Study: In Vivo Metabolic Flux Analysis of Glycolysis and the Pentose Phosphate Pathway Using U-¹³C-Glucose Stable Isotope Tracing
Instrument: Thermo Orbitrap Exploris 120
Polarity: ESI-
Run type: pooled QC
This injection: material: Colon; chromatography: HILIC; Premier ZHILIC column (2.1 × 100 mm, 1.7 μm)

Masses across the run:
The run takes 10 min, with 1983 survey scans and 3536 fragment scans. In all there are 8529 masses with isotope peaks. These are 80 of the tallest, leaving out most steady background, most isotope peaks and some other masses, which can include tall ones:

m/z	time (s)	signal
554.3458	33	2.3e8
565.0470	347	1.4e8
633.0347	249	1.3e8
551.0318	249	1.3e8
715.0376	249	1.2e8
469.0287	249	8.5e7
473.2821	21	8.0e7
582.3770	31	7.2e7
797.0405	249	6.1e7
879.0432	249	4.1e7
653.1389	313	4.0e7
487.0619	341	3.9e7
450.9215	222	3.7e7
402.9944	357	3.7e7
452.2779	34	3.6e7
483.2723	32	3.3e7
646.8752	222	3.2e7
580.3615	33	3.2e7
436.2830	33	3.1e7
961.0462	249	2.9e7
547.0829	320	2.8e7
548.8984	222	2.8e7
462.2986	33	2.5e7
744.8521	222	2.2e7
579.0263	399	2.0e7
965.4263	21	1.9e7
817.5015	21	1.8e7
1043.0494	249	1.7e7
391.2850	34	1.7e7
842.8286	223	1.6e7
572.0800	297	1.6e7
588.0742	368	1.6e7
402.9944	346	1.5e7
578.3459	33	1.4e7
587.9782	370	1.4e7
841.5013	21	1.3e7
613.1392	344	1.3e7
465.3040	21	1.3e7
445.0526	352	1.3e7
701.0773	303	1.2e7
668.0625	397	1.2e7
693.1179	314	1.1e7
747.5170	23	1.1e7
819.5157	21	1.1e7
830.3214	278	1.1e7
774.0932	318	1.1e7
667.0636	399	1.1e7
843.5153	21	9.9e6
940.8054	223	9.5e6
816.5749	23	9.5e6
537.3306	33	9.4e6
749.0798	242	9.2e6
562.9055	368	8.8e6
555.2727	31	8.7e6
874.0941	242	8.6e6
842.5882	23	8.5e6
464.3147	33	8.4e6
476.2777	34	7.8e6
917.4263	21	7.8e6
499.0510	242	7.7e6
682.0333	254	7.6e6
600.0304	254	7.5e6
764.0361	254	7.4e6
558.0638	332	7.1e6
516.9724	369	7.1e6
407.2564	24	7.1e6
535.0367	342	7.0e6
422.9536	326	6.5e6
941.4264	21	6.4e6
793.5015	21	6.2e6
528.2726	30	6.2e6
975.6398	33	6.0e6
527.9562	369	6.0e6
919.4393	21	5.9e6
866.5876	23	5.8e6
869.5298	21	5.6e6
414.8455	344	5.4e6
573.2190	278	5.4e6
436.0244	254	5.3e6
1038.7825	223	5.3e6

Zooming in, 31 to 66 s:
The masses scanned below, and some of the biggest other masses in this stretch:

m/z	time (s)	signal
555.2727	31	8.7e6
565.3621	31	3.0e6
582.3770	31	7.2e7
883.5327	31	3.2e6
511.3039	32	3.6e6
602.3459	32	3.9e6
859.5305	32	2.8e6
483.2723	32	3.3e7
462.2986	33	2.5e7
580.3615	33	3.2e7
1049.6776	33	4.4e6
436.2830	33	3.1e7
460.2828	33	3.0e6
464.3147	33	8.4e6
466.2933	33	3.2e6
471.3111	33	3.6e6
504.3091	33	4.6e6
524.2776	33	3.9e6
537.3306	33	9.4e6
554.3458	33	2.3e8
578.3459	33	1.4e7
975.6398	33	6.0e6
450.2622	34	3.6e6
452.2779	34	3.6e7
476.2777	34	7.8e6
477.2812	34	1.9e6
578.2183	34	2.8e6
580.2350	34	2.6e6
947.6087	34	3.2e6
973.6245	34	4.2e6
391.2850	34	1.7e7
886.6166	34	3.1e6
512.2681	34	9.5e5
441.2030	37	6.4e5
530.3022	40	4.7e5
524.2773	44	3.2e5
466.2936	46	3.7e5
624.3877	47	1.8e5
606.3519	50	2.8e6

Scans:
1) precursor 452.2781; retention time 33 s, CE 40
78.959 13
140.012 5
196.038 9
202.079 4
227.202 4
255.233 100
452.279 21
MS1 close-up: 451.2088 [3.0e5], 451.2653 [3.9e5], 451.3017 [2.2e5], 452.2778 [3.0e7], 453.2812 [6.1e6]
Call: Fragments are those of a lysophosphatidylethanolamine. Mass fits LPE 16:0, C21H44NO7P, as [M-H]-.
Annotated peaks: 78.959 = O3P- | 140.012 = C2H7NO4P- | 196.038 = C5H11NO5P- | 227.202 = C14H27O2- | 255.233 = C16H31O2- (loss of C5H12NO5P) | 452.279 = C21H43NO7P- (precursor)

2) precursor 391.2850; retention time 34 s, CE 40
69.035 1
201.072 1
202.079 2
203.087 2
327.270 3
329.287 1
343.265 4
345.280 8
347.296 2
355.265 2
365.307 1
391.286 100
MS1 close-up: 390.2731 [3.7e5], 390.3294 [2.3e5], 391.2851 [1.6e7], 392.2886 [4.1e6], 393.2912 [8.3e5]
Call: The ion is C24H39O4-. Likely class: Steroids and steroid derivatives.
Annotated peaks: 69.035 = C4H5O- | 327.270 = C23H35O- (loss of CH2O2 + H2O) | 343.265 = C23H35O2- (loss of CH4O2) | 345.280 = C23H37O2- (loss of CH2O2) | 347.296 = C23H39O2- (loss of CO2) | 355.265 = C24H35O2- (loss of 2 H2O) | 391.286 = C24H39O4- (precursor)

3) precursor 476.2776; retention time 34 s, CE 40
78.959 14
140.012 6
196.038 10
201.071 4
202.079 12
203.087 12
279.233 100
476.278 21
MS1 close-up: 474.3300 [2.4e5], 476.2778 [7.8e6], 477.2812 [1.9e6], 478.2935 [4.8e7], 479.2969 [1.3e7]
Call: [M-H]- of LPE 18:2, C23H44NO7P (rule-based lipid annotation).
Annotated peaks: 78.959 = O3P- | 140.012 = C2H7NO4P- | 196.038 = C5H11NO5P- | 279.233 = C18H31O2- (loss of C5H12NO5P) | 476.278 = C23H43NO7P- (precursor)

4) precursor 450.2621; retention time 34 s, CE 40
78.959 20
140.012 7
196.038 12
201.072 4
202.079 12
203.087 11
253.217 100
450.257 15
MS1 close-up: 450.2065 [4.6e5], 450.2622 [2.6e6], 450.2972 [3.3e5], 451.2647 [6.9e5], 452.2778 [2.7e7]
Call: Level 3: LPE 16:1 | C21H42NO7P | [M-H]-.
Annotated peaks: 78.959 = O3P- | 140.012 = C2H7NO4P- | 196.038 = C5H11NO5P- | 253.217 = C16H29O2- (loss of C5H12NO5P)

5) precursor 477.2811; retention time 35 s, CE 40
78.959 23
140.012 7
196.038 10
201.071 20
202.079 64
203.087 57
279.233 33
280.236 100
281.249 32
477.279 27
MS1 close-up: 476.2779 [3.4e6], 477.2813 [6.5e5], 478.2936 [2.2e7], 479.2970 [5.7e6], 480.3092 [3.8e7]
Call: The ion is C23H43NO7P-. Likely class: Glycerophospholipids. The selected precursor is its M+1 isotope peak.

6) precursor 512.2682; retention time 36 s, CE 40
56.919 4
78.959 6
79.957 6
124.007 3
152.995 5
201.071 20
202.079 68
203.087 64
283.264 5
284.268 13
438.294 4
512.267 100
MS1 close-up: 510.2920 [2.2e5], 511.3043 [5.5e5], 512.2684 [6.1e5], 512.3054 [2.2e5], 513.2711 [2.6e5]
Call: Best ion formula, uncertain: C26H42NO7S-. The call may need more than this one scan.
Possible structures for C26H43NO7S [M-H]- (probability): 11% CC(C=CC(=O)NCCS(=O)(=O)O)C1CCC2C3C(O)C(O)C4CC(O)CCC4(C)C3CCC12C | 89% none of these
Annotated peaks: 124.007 = C2H6NO3S- | 283.264 = C18H35O2- | 512.267 = C26H42NO7S- (precursor)

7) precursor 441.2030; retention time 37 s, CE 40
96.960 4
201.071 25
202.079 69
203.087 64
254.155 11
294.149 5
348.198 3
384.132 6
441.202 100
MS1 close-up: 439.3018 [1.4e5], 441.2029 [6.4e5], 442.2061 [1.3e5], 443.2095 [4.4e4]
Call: Best formula C24H30N2O6 as [M-H]-; not identified further.
Annotated peaks: 254.155 = C17H20NO- (loss of C7H9NO5) | 348.198 = C23H26NO2- (loss of CH3NO4) | 441.202 = C24H29N2O6- (precursor)

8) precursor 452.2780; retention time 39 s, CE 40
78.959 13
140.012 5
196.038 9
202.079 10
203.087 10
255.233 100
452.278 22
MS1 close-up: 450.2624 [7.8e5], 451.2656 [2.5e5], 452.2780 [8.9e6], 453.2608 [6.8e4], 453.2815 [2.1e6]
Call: Lipid: LPE 16:0 (C21H44NO7P, [M-H]-).
Annotated peaks: 78.959 = O3P- | 140.012 = C2H7NO4P- | 196.038 = C5H11NO5P- | 255.233 = C16H31O2- (loss of C5H12NO5P) | 452.278 = C21H43NO7P- (precursor)

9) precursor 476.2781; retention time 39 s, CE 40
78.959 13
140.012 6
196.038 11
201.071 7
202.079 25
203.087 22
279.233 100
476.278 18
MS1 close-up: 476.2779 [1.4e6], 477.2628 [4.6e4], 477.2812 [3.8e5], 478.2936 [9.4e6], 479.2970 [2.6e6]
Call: Lipid: LPE 18:2 (C23H44NO7P, [M-H]-).
Annotated peaks: 78.959 = O3P- | 140.012 = C2H7NO4P- | 196.038 = C5H11NO5P- | 279.233 = C18H31O2- (loss of C5H12NO5P) | 476.278 = C23H43NO7P- (precursor)

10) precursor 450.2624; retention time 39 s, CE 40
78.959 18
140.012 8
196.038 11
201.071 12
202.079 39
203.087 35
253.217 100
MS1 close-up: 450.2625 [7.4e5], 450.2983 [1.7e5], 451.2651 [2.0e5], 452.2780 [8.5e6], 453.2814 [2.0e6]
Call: Fragments are those of a lysophosphatidylethanolamine. Mass fits LPE 16:1, C21H42NO7P, as [M-H]-.
Annotated peaks: 78.959 = O3P- | 140.012 = C2H7NO4P- | 196.038 = C5H11NO5P- | 253.217 = C16H29O2- (loss of C5H12NO5P)

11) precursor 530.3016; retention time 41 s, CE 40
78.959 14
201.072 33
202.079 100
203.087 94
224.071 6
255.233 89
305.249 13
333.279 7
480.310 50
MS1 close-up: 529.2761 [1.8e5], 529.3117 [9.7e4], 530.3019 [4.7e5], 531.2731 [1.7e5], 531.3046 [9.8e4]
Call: Formula candidates: C24H50ClNO7P- 0.39. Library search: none.

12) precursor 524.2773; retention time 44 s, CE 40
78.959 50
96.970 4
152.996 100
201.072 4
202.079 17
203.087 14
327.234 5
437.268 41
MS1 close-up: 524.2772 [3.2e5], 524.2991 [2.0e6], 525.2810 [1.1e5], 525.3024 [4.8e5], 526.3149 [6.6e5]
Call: C27H43NO7P-; most likely C27H44NO7P as [M-H]-. No structure assigned. The spectrum may be mixed.
Annotated peaks: 78.959 = O3P- | 96.970 = H2O4P- | 152.996 = C3H6O5P-

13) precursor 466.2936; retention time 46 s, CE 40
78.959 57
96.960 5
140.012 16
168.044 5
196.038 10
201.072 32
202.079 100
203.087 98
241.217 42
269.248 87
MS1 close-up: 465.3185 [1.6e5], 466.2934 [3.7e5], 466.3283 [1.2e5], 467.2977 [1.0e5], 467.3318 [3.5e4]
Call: lysophosphatidylethanolamine; LPE 17:0; C22H46NO7P; [M-H]-.
Annotated peaks: 78.959 = O3P- | 140.012 = C2H7NO4P- | 168.044 = C4H11NO4P- | 196.038 = C5H11NO5P- | 241.217 = C15H29O2- | 269.248 = C17H33O2- (loss of C5H12NO5P)

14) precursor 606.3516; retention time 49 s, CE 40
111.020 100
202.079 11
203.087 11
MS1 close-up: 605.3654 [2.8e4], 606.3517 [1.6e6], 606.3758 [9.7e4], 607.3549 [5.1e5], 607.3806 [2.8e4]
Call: Low-mass fragments fit 111.020 C4H3N2O2-. Formula candidates: C28H53N3O9P- 0.72. The first would be C28H54N3O9P as [M-H]-. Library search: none.

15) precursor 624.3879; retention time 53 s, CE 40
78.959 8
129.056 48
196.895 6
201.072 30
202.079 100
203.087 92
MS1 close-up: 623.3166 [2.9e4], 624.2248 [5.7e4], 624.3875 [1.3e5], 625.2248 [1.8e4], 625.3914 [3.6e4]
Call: Level 4: C30H59NO10P-.
Annotated peaks: 78.959 = O3P- | 129.056 = C6H9O3-

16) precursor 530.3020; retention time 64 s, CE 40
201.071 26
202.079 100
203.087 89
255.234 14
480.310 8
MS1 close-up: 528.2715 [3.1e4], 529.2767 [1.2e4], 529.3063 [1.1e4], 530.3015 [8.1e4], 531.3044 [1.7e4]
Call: Formula candidates: C24H50ClNO7P- 0.13. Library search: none.

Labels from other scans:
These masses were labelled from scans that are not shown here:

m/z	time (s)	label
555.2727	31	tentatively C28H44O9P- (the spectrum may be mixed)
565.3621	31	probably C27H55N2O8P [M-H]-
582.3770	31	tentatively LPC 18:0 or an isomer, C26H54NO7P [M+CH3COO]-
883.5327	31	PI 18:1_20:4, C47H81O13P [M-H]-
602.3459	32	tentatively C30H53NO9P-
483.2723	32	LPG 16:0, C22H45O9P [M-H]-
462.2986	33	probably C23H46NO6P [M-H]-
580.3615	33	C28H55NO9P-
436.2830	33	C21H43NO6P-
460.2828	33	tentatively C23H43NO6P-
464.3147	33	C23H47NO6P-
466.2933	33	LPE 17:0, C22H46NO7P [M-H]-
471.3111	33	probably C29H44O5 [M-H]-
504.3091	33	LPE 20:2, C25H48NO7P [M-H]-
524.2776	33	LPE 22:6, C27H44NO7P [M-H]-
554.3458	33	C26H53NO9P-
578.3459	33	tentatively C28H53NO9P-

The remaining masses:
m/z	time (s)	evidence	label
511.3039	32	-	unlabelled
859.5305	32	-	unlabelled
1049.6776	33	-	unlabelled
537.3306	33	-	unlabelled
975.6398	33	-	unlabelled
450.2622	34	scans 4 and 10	LPE 16:1, C21H42NO7P [M-H]-
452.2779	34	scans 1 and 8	LPE 16:0, C21H44NO7P [M-H]-
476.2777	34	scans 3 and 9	LPE 18:2, C23H44NO7P [M-H]-
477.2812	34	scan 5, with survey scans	probably an isotope peak of 476.2777
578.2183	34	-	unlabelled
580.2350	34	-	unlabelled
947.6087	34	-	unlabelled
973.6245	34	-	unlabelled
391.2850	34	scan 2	C24H39O4-
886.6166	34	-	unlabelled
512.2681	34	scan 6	tentatively C26H42NO7S-
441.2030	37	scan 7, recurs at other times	probably C24H30N2O6 [M-H]- (perhaps background, or a peak's tail)
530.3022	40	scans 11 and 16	unlabelled
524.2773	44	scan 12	probably C27H44NO7P [M-H]- (the spectrum may be mixed)
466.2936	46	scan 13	LPE 17:0, C22H46NO7P [M-H]-
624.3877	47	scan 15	C30H59NO10P-
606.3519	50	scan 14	unlabelled